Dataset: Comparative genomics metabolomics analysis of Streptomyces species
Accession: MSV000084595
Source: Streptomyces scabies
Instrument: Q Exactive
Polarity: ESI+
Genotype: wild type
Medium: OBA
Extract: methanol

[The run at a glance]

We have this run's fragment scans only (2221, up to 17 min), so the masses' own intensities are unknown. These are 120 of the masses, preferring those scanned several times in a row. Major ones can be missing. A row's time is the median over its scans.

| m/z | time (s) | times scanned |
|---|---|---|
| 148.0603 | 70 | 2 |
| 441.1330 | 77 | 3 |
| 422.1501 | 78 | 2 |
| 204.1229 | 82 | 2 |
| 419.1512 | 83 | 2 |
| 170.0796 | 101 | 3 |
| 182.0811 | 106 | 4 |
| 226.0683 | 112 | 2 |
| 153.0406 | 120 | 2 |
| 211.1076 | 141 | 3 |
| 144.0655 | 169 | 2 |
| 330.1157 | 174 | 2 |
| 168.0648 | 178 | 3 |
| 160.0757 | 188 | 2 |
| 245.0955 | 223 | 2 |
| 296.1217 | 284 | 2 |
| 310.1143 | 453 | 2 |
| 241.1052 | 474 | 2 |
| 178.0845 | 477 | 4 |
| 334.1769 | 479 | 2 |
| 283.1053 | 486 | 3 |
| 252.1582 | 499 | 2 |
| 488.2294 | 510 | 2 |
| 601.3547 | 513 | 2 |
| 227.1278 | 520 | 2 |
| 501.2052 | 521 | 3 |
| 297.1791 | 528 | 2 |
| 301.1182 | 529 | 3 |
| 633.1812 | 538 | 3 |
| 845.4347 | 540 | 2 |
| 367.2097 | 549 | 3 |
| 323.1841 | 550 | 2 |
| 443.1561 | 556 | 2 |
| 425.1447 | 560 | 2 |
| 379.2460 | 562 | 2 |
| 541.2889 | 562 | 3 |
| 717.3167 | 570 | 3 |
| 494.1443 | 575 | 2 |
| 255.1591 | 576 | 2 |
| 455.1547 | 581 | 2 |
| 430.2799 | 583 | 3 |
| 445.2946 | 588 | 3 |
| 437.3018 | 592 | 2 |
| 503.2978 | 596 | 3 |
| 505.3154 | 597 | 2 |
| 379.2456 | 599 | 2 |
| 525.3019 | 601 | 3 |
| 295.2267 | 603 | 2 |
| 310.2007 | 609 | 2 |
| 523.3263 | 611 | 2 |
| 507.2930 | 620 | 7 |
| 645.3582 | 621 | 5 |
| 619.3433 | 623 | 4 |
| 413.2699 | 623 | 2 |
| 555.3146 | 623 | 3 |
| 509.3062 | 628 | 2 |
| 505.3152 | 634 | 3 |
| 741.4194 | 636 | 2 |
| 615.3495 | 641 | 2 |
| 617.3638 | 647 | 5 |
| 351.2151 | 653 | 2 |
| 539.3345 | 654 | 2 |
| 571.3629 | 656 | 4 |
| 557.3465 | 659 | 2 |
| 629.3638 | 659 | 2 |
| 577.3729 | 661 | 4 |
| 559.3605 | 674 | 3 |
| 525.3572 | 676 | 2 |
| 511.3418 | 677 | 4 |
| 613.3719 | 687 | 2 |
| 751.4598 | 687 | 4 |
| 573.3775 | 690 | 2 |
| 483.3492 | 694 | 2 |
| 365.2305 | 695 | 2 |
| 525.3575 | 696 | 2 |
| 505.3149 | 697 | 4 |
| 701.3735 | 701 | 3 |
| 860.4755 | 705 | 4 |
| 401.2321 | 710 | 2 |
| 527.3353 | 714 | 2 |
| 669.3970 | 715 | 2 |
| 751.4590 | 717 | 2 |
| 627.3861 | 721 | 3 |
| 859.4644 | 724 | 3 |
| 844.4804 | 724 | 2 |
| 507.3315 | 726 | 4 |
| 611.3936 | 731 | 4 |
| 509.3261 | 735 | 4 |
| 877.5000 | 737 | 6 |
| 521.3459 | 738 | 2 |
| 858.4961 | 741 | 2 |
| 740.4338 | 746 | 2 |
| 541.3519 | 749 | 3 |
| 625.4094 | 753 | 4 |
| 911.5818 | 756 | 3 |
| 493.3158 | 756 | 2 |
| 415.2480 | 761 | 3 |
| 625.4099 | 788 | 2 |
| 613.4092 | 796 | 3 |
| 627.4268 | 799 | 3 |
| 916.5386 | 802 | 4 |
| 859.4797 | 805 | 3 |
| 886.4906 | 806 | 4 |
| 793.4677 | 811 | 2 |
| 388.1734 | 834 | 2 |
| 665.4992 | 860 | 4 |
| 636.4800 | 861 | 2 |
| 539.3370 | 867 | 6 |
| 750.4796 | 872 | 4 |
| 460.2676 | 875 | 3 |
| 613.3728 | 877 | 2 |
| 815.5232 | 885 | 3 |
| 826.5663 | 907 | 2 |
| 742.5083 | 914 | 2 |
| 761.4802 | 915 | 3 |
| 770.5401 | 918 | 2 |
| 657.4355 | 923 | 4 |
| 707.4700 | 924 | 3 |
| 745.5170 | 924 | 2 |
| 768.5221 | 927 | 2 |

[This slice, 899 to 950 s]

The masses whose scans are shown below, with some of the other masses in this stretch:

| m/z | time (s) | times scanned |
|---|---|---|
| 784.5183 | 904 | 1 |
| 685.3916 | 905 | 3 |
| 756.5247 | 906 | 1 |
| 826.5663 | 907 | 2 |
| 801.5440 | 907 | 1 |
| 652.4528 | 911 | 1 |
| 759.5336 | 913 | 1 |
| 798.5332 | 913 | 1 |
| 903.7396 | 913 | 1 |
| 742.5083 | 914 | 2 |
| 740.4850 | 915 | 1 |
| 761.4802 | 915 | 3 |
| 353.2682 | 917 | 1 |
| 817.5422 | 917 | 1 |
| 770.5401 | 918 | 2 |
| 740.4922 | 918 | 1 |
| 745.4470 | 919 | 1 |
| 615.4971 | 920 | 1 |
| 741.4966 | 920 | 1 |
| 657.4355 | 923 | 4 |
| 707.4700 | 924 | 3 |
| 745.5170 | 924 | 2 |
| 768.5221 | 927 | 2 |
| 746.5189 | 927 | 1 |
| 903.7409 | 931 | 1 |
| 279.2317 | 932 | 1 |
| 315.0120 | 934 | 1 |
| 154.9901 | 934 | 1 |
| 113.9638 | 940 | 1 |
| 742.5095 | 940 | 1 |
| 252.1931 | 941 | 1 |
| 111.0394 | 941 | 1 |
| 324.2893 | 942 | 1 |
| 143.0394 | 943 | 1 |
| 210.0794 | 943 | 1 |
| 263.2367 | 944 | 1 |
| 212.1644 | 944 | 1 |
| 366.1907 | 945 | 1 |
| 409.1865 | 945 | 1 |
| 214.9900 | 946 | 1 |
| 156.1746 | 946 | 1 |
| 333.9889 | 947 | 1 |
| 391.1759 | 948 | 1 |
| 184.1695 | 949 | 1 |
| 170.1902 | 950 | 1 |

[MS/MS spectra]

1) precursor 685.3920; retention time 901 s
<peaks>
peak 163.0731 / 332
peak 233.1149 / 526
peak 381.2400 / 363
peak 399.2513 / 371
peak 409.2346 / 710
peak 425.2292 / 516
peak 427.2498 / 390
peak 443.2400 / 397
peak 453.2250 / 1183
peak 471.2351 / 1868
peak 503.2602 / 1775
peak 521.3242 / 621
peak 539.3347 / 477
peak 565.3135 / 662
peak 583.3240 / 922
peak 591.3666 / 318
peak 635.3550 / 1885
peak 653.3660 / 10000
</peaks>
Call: Neutral losses: CH4O to 653.3660.

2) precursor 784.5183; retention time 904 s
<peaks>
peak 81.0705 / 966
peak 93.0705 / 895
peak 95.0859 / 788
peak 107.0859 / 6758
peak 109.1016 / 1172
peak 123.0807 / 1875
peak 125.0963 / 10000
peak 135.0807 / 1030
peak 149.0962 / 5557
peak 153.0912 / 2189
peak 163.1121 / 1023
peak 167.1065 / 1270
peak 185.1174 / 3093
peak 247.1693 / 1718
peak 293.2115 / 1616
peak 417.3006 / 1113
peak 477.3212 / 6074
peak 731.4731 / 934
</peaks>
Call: Tentatively COC1CC(CC2CCC(C)C(C(C)C(=O)O)O2)OC2(OC(C)(C3CCC(C)(C4OC(C5OC(O)(COC(C)=O)C(C)CC5C)CC4C)O3)CC2C)C1C or a related isomer (C42H70O12, [M+NH4]+).
Ranked candidates for C42H70O12 [M+NH4]+: COC1CC(CC2CCC(C)C(C(C)C(=O)O)O2)OC2(OC(C)(C3CCC(C)(C4OC(C5OC(O)(COC(C)=O)C(C)CC5C)CC4C)O3)CC2C)C1C (0.39); none of these (0.61)
Peak assignments: 81.0705 C6H9+; 93.0705 C7H9+; 95.0859 C7H11+; 107.0859 C8H11+; 109.1016 C8H13+; 123.0807 C8H11O+; 125.0963 C8H13O+; 135.0807 C9H11O+; 149.0962 C10H13O+; 153.0912 C9H13O2+; 163.1121 C11H15O+; 167.1065 C10H15O2+; 185.1174 C10H17O3+; 247.1693 C16H23O2+; 293.2115 C18H29O3+; 417.3006 C26H41O4+; 477.3212 C28H45O6+; 731.4731 C42H67O10+ loss of 2 H2O + NH3

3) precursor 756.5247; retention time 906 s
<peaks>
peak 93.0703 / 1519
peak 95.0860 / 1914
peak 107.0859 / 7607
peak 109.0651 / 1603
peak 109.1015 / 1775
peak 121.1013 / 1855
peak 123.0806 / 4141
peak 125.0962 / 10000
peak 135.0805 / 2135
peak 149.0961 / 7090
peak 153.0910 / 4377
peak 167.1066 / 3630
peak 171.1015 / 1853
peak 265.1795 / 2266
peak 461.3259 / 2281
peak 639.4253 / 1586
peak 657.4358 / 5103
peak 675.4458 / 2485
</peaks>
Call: Tentatively COCC1(O)OC(C2CC(C)C(C3(C)CCC(C4(C)CC(C)C5(OC(CC6CCC(C)C(C(C)C(=O)O)O6)CC(OC)C5C)O4)O3)O2)C(C)CC1C or a related isomer (C41H70O11, [M+NH4]+).
Peak assignments: 93.0703 C7H9+; 95.0860 C7H11+; 107.0859 C8H11+; 109.0651 C7H9O+; 109.1015 C8H13+; 121.1013 C9H13+; 123.0806 C8H11O+; 125.0962 C8H13O+; 135.0805 C9H11O+; 149.0961 C10H13O+; 153.0910 C9H13O2+; 167.1066 C10H15O2+; 171.1015 C9H15O3+; 265.1795 C16H25O3+; 461.3259 C28H45O5+; 639.4253 C39H59O7+; 657.4358 C39H61O8+; 675.4458 C39H63O9+

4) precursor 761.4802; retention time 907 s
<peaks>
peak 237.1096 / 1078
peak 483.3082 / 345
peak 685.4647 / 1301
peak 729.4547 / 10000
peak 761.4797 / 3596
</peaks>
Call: Tentatively COC1CC(CC2CCC(C)C(C(C)C(=O)O)O2)OC2(OC(C)(C3CCC(C)(C4OC(C5OC(CO)(OC)C(C)CC5C)CC4C)O3)CC2C)C1C or a related isomer (C41H70O11, [M+Na]+).
Ranked candidates for C41H70O11 [M+Na]+: COC1CC(CC2CCC(C)C(C(C)C(=O)O)O2)OC2(OC(C)(C3CCC(C)(C4OC(C5OC(CO)(OC)C(C)CC5C)CC4C)O3)CC2C)C1C (0.09); COC1CC(CC2CCC(C)C(C(C)C(=O)O)O2)OC2(OC(C)(C3CCC(C)(C4OC(C5OC(OC)(OC)C(C)CC5C)CC4C)O3)CC2C)C1C (in silico) (0.04); none of these (0.87)
Peak assignments: 237.1096 C11H18NaO4+; 685.4647 C39H66NaO8+ loss of C2H4O3; 729.4547 C40H66NaO10+ loss of CH4O; 761.4797 C41H70NaO11+ (precursor)

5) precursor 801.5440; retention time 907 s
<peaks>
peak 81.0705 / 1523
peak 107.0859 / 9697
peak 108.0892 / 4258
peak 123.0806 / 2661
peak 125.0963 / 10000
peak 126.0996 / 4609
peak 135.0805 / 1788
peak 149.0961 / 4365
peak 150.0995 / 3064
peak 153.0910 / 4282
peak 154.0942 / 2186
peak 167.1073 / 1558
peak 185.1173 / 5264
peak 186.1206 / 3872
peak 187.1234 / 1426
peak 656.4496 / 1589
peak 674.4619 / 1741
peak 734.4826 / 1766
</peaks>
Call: By mass alone: 167.1073 C10H15O2+, 149.0961 C10H13O+, 135.0805 C9H11O+, 125.0963 C8H13O+, 123.0806 C8H11O+, 107.0859 C8H11+, 81.0705 C6H9+.

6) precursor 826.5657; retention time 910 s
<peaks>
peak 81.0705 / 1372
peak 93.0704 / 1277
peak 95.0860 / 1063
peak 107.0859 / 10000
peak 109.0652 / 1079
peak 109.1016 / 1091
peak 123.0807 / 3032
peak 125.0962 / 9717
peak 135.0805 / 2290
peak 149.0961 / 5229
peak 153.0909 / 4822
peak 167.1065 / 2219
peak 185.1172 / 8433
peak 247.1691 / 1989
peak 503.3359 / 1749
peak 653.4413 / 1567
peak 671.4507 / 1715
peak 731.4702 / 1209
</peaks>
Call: Tentatively COC1CC(CC2CCC(C)C(C(C)C(=O)O)O2)OC2(OC(C)(C3CCC(C)(C4OC(C5OC(COC(=O)C(C)C)(OC)C(C)CC5C)CC4C)O3)CC2C)C1C or a related isomer (C45H76O12, [M+NH4]+).
Ranked candidates for C45H76O12 [M+NH4]+: COC1CC(CC2CCC(C)C(C(C)C(=O)O)O2)OC2(OC(C)(C3CCC(C)(C4OC(C5OC(COC(=O)C(C)C)(OC)C(C)CC5C)CC4C)O3)CC2C)C1C (0.18); COC(=O)C(C)C1OC(CC2CC(OC)C(C)C3(O2)OC(C)(C2CCC(C)(C4OC(C5OC(O)(COC(=O)C(C)C)C(C)CC5C)CC4C)O2)CC3C)CCC1C (in silico) (0.03); none of these (0.79)
Peak assignments: 81.0705 C6H9+; 93.0704 C7H9+; 95.0860 C7H11+; 107.0859 C8H11+; 109.0652 C7H9O+; 109.1016 C8H13+; 123.0807 C8H11O+; 125.0962 C8H13O+; 135.0805 C9H11O+; 149.0961 C10H13O+; 153.0909 C9H13O2+; 167.1065 C10H15O2+; 185.1172 C10H17O3+; 247.1691 C16H23O2+

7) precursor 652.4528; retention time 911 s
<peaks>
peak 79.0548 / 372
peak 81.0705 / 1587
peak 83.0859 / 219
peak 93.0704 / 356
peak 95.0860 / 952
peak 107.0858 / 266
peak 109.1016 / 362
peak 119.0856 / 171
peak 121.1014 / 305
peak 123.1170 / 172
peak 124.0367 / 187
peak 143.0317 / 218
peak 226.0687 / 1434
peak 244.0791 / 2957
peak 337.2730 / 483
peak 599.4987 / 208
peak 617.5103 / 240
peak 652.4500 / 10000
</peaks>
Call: By mass alone: 123.1170 C9H15+, 121.1014 C9H13+, 119.0856 C9H11+, 109.1016 C8H13+, 107.0858 C8H11+, 95.0860 C7H11+, 93.0704 C7H9+, 83.0859 C6H11+, 79.0548 C6H7+.

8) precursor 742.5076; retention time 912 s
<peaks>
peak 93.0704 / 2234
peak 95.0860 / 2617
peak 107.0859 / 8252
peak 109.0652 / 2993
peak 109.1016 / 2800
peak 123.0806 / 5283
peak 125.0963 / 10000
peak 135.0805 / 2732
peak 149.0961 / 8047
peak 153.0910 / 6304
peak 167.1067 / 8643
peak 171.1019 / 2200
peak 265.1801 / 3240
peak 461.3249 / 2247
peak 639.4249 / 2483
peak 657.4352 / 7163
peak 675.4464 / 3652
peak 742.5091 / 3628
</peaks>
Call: [M+NH4]+ of C40H68O11; best candidate, uncertain: Nigericin, COC1CC(CC2CCC(C)C(C(C)C(=O)O)O2)OC2(OC(C)(C3CCC(C)(C4OC(C5OC(O)(CO)C(C)CC5C)CC4C)O3)CC2C)C1C.
Ranked candidates for C40H68O11 [M+NH4]+: Nigericin, COC1CC(CC2CCC(C)C(C(C)C(=O)O)O2)OC2(OC(C)(C3CCC(C)(C4OC(C5OC(O)(CO)C(C)CC5C)CC4C)O3)CC2C)C1C (0.53); Abierixin, COC1CC(CC(O)CCC(C)C=C(C)C(=O)O)OC2(OC(C)(C3CCC(C)(C4OC(C5OC(O)(CO)C(C)CC5C)CC4C)O3)CC2C)C1C (0.12); CC1CC(C)C(O)(CO)OC1C1CC(C)C(C2(C)CCC(C3(C)CC(C)C4(OC(CC5CCC(C)C(C(C)C(=O)O)O5)CC(CO)C4C)O3)O2)O1 (0.04); none of these (0.31)
Peak assignments: 93.0704 C7H9+; 95.0860 C7H11+; 107.0859 C8H11+; 109.0652 C7H9O+; 109.1016 C8H13+; 123.0806 C8H11O+; 125.0963 C8H13O+; 135.0805 C9H11O+; 149.0961 C10H13O+; 153.0910 C9H13O2+; 167.1067 C10H15O2+; 171.1019 C9H15O3+; 265.1801 C16H25O3+; 639.4249 C39H59O7+; 675.4464 C39H63O9+; 742.5091 C40H72NO11+ (precursor)

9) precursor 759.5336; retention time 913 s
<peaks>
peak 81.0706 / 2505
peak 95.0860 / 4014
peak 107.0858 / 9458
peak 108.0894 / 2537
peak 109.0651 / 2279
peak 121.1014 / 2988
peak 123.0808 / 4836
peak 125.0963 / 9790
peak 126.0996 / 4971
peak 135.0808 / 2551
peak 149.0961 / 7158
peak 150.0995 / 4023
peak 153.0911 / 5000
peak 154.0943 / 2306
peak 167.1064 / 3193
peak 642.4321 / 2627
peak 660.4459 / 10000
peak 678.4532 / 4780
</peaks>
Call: By mass alone: 149.0961 C10H13O+, 135.0808 C9H11O+, 125.0963 C8H13O+, 123.0808 C8H11O+, 121.1014 C9H13+, 109.0651 C7H9O+, 107.0858 C8H11+, 95.0860 C7H11+.

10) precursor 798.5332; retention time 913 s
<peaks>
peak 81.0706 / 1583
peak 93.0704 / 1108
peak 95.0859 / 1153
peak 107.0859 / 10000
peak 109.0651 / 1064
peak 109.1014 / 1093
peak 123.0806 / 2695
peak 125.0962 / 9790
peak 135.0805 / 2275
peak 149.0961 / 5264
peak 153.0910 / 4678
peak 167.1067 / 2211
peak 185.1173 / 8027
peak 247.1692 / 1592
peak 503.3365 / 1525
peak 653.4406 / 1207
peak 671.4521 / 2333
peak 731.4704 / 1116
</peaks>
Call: Tentatively COC(=O)C(C)C1OC(CC2CC(OC)C(C)C3(O2)OC(C)(C2CCC(C)(C4OC(C5OC(O)(COC(C)=O)C(C)CC5C)CC4C)O2)CC3C)CCC1C or a related isomer (C43H72O12, [M+NH4]+).
Ranked candidates for C43H72O12 [M+NH4]+: COC(=O)C(C)C1OC(CC2CC(OC)C(C)C3(O2)OC(C)(C2CCC(C)(C4OC(C5OC(O)(COC(C)=O)C(C)CC5C)CC4C)O2)CC3C)CCC1C (0.27); COC1CC(CC2CCC(C)C(C(C)C(=O)O)O2)OC2(OC(C)(C3CCC(C)(C4OC(C5OC(COC(C)=O)(OC)C(C)CC5C)CC4C)O3)CC2C)C1C (in silico) (0.03); none of these (0.70)
Peak assignments: 81.0706 C6H9+; 93.0704 C7H9+; 95.0859 C7H11+; 107.0859 C8H11+; 109.0651 C7H9O+; 109.1014 C8H13+; 123.0806 C8H11O+; 125.0962 C8H13O+; 135.0805 C9H11O+; 149.0961 C10H13O+; 153.0910 C9H13O2+; 167.1067 C10H15O2+; 185.1173 C10H17O3+; 247.1692 C16H23O2+; 503.3365 C30H47O6+; 653.4406 C40H61O7+; 671.4521 C40H63O8+

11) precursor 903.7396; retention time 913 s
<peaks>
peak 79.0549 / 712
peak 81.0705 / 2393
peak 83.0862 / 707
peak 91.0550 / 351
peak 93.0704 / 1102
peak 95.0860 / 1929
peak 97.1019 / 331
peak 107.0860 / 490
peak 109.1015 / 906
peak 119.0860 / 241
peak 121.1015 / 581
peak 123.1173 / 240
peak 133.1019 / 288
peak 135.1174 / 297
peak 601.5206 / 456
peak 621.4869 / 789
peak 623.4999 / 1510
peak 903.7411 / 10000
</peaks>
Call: Likely formula C57H100O6 ([M+Na]+, ion C57H100NaO6+).
Peak assignments: 79.0549 C6H7+; 81.0705 C6H9+; 83.0862 C6H11+; 91.0550 C7H7+; 93.0704 C7H9+; 95.0860 C7H11+; 97.1019 C7H13+; 107.0860 C8H11+; 109.1015 C8H13+; 119.0860 C9H11+; 121.1015 C9H13+; 123.1173 C9H15+; 133.1019 C10H13+; 135.1174 C10H15+; 601.5206 C39H69O4+; 621.4869 C39H66NaO4+; 903.7411 C57H100NaO6+ (precursor)

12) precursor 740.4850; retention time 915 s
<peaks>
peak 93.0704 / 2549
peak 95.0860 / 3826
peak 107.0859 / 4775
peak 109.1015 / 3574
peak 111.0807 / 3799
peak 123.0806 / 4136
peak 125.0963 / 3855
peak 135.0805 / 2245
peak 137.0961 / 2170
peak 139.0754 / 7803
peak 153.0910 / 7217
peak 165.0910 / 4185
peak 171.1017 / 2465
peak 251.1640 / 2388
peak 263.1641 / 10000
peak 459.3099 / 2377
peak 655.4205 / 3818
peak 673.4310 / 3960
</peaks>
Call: Formula candidates: C40H71NO9P+ 0.57. The first would be C40H70NO9P as [M+H]+. Assuming C40H71NO9P+: fragments: 263.1641 C16H23O3+, 251.1640 C15H23O3+, 171.1017 C9H15O3+, 165.0910 C10H13O2+, 153.0910 C9H13O2+, 139.0754 C8H11O2+, 137.0961 C9H13O+, 135.0805 C9H11O+, 125.0963 C8H13O+, 123.0806 C8H11O+, 111.0807 C7H11O+, 109.1015 C8H13+, 107.0859 C8H11+, 95.0860 C7H11+, 93.0704 C7H9+.

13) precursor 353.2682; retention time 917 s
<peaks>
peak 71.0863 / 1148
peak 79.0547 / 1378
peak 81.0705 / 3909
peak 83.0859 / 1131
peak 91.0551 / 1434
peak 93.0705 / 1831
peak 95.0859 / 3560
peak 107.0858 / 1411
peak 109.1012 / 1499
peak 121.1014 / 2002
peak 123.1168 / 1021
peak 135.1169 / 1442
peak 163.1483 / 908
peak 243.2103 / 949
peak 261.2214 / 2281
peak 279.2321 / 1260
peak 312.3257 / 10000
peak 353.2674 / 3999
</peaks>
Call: The ion is C21H37O4+.
Peak assignments: 71.0863 C5H11+; 79.0547 C6H7+; 81.0705 C6H9+; 83.0859 C6H11+; 91.0551 C7H7+; 93.0705 C7H9+; 95.0859 C7H11+; 107.0858 C8H11+; 109.1012 C8H13+; 121.1014 C9H13+; 123.1168 C9H15+; 135.1169 C10H15+; 163.1483 C12H19+ loss of C9H18O4; 243.2103 C18H27+; 261.2214 C18H29O+ loss of C3H8O3; 279.2321 C18H31O2+ loss of C3H6O2; 353.2674 C21H37O4+ (precursor)

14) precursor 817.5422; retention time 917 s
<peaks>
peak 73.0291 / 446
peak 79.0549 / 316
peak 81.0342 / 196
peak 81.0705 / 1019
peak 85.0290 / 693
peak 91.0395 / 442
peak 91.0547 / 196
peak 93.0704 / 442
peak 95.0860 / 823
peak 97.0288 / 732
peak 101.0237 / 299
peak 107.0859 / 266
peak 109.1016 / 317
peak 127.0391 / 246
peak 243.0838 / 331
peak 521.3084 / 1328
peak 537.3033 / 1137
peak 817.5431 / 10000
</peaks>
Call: By mass alone: 127.0391 C6H7O3+, 109.1016 C8H13+, 107.0859 C8H11+, 101.0237 C4H5O3+, 97.0288 C5H5O2+, 95.0860 C7H11+, 93.0704 C7H9+, 91.0547 C7H7+, 91.0395 C3H7O3+, 85.0290 C4H5O2+, 81.0705 C6H9+.

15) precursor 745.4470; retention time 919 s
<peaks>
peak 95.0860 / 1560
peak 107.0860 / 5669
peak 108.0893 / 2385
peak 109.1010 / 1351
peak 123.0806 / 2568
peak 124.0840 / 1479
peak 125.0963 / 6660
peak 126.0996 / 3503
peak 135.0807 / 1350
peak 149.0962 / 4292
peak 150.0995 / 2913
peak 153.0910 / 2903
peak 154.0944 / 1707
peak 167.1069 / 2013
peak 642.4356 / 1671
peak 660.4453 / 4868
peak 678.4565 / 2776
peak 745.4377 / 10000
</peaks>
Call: By mass alone: 167.1069 C10H15O2+, 149.0962 C10H13O+, 135.0807 C9H11O+, 125.0963 C8H13O+, 123.0806 C8H11O+, 109.1010 C8H13+, 107.0860 C8H11+, 95.0860 C7H11+.

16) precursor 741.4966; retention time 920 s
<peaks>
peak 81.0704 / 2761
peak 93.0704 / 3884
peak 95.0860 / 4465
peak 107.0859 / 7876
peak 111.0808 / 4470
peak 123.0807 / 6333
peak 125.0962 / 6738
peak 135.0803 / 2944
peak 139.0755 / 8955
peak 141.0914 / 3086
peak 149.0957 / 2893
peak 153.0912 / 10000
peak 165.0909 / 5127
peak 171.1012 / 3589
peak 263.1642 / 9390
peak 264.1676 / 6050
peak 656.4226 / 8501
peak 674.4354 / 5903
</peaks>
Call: Likely formula C40H66O11 ([M+NH4]+, ion C40H70NO11+). What was isolated is the M+1 isotope of that ion.

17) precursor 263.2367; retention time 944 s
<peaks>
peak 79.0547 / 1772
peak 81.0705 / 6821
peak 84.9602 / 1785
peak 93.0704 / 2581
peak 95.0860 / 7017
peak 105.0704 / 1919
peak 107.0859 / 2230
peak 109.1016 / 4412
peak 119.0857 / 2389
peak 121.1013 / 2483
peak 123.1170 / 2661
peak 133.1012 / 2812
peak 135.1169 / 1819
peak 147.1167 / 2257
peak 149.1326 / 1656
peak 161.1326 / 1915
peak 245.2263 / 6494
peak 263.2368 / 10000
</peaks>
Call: Likely formula C18H32O2 ([M+H-H2O]+, ion C18H31O+). Likely class: Fatty Acyls.
Peak assignments: 79.0547 C6H7+ loss of C12H24O; 81.0705 C6H9+ loss of C12H22O; 93.0704 C7H9+ loss of C11H22O; 95.0860 C7H11+ loss of C11H20O; 105.0704 C8H9+ loss of C10H22O; 107.0859 C8H11+ loss of C10H20O; 109.1016 C8H13+ loss of C10H18O; 119.0857 C9H11+ loss of C9H20O; 121.1013 C9H13+ loss of C9H18O; 123.1170 C9H15+ loss of C9H16O; 133.1012 C10H13+ loss of C8H18O; 135.1169 C10H15+ loss of C8H16O; 147.1167 C11H15+ loss of C7H16O; 149.1326 C11H17+ loss of C7H14O; 161.1326 C12H17+ loss of C6H14O; 245.2263 C18H29+ loss of H2O; 263.2368 C18H31O+ (precursor)

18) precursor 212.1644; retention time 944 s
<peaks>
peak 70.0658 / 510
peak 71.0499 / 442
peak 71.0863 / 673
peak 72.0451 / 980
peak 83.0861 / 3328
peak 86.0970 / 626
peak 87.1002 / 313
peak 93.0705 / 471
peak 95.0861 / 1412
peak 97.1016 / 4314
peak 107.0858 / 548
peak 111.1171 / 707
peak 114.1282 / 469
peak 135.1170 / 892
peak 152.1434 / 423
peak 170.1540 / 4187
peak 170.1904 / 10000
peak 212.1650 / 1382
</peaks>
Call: Best ion formula, uncertain: C12H22NO2+.
Peak assignments: 70.0658 C4H8N+ loss of C8H14O2; 71.0499 C4H7O+ loss of C8H15NO; 71.0863 C5H11+ loss of C7H11NO2; 72.0451 C3H6NO+ loss of C9H16O; 83.0861 C6H11+ loss of C6H11NO2; 86.0970 C5H12N+ loss of C7H10O2; 93.0705 C7H9+ loss of C5H13NO2; 95.0861 C7H11+ loss of C5H11NO2; 97.1016 C7H13+ loss of C5H9NO2; 107.0858 C8H11+ loss of C4H11NO2; 111.1171 C8H15+ loss of C4H7NO2; 114.1282 C7H16N+ loss of C5H6O2; 135.1170 C10H15+ loss of C2H7NO2; 152.1434 C10H18N+ loss of C2H4O2; 170.1540 C10H20NO+ loss of C2H2O; 212.1650 C12H22NO2+ (precursor)

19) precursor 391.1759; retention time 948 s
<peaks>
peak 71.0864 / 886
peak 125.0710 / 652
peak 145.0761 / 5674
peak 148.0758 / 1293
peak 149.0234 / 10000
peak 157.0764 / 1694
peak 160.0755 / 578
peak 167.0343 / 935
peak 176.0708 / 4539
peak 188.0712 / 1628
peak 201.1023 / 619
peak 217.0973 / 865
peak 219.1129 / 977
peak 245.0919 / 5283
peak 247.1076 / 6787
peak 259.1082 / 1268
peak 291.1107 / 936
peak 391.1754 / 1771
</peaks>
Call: Best ion formula, uncertain: C22H23N4O3+.
Peak assignments: 71.0864 C5H11+; 125.0710 C6H9N2O+; 145.0761 C9H9N2+; 148.0758 C9H10NO+; 149.0234 C8H5O3+; 157.0764 C10H9N2+; 160.0755 C10H10NO+; 176.0708 C10H10NO2+; 188.0712 C11H10NO2+; 201.1023 C12H13N2O+ loss of C10H10N2O2; 217.0973 C12H13N2O2+ loss of C10H10N2O; 219.1129 C12H15N2O2+ loss of C10H8N2O; 245.0919 C13H13N2O3+ loss of C9H10N2; 247.1076 C13H15N2O3+ loss of C9H8N2; 259.1082 C14H15N2O3+ loss of C8H8N2; 391.1754 C22H23N4O3+ (precursor)

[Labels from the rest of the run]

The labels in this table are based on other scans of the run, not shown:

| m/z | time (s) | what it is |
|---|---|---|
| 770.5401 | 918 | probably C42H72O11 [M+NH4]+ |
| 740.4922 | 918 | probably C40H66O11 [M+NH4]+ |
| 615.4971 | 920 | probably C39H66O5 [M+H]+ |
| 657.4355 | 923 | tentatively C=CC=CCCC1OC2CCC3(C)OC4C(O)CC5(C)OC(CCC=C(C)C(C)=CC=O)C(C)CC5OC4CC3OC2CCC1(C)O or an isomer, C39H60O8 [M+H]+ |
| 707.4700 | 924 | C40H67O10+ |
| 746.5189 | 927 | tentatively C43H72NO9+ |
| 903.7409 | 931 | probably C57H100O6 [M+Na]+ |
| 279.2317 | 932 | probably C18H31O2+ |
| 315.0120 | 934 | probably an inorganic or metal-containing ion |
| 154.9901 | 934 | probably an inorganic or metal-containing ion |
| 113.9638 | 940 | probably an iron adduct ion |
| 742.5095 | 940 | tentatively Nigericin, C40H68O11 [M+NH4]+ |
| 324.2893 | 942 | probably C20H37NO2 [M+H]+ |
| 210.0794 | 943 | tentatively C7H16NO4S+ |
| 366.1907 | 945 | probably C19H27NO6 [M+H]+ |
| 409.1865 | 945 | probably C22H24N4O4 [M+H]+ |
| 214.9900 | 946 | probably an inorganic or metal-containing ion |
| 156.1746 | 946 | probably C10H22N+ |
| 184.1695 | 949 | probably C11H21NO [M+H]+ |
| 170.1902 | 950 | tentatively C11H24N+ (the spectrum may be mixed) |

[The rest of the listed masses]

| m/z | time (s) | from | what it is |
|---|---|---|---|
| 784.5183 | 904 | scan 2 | tentatively COC1CC(CC2CCC(C)C(C(C)C(=O)O)O2)OC2(OC(C)(C3CCC(C)(C4OC(C5OC(O)(COC(C)=O)C(C)CC5C)CC4C)O3)CC2C)C1C or an isomer, C42H70O12 [M+NH4]+ |
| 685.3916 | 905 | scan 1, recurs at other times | unknown (perhaps background, or a peak's tail) |
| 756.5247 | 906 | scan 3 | tentatively COCC1(O)OC(C2CC(C)C(C3(C)CCC(C4(C)CC(C)C5(OC(CC6CCC(C)C(C(C)C(=O)O)O6)CC(OC)C5C)O4)O3)O2)C(C)CC1C or an isomer, C41H70O11 [M+NH4]+ |
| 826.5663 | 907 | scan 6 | tentatively COC1CC(CC2CCC(C)C(C(C)C(=O)O)O2)OC2(OC(C)(C3CCC(C)(C4OC(C5OC(COC(=O)C(C)C)(OC)C(C)CC5C)CC4C)O3)CC2C)C1C or an isomer, C45H76O12 [M+NH4]+ |
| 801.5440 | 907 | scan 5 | unknown |
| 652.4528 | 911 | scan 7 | unknown |
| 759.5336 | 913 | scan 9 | unknown |
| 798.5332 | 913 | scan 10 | tentatively COC(=O)C(C)C1OC(CC2CC(OC)C(C)C3(O2)OC(C)(C2CCC(C)(C4OC(C5OC(O)(COC(C)=O)C(C)CC5C)CC4C)O2)CC3C)CCC1C or an isomer, C43H72O12 [M+NH4]+ |
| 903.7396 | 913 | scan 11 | probably C57H100O6 [M+Na]+ |
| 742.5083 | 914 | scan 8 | tentatively Nigericin, C40H68O11 [M+NH4]+ |
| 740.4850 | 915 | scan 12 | unknown |
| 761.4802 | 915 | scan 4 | tentatively COC1CC(CC2CCC(C)C(C(C)C(=O)O)O2)OC2(OC(C)(C3CCC(C)(C4OC(C5OC(CO)(OC)C(C)CC5C)CC4C)O3)CC2C)C1C or an isomer, C41H70O11 [M+Na]+ |
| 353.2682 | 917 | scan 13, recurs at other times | C21H37O4+ (perhaps background, or a peak's tail) |
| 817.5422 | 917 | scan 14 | unknown |
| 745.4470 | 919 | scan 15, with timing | probably [M+Na]+ of the molecule that gives 740.4922 (C40H66O11) |
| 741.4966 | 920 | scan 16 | perhaps an isotope peak of C40H70NO11+ |
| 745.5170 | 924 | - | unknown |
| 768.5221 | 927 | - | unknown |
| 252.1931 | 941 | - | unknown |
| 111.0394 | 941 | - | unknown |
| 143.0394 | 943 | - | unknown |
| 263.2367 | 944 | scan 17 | probably C18H32O2 [M+H-H2O]+ |
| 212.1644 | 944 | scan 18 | tentatively C12H22NO2+ |
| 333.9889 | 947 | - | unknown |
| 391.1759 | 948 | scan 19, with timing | probably [M+H-H2O]+ of the molecule that gives 409.1865 (C22H24N4O4) |

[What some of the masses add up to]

- At 918 s, 2 masses probably come from one molecule, C40H66O11: 740.4922 [M+NH4]+ and 745.4470 [M+Na]+.
- At 945 s, 2 masses probably come from one molecule, C22H24N4O4: 409.1865 [M+H]+ and 391.1759 [M+H-H2O]+.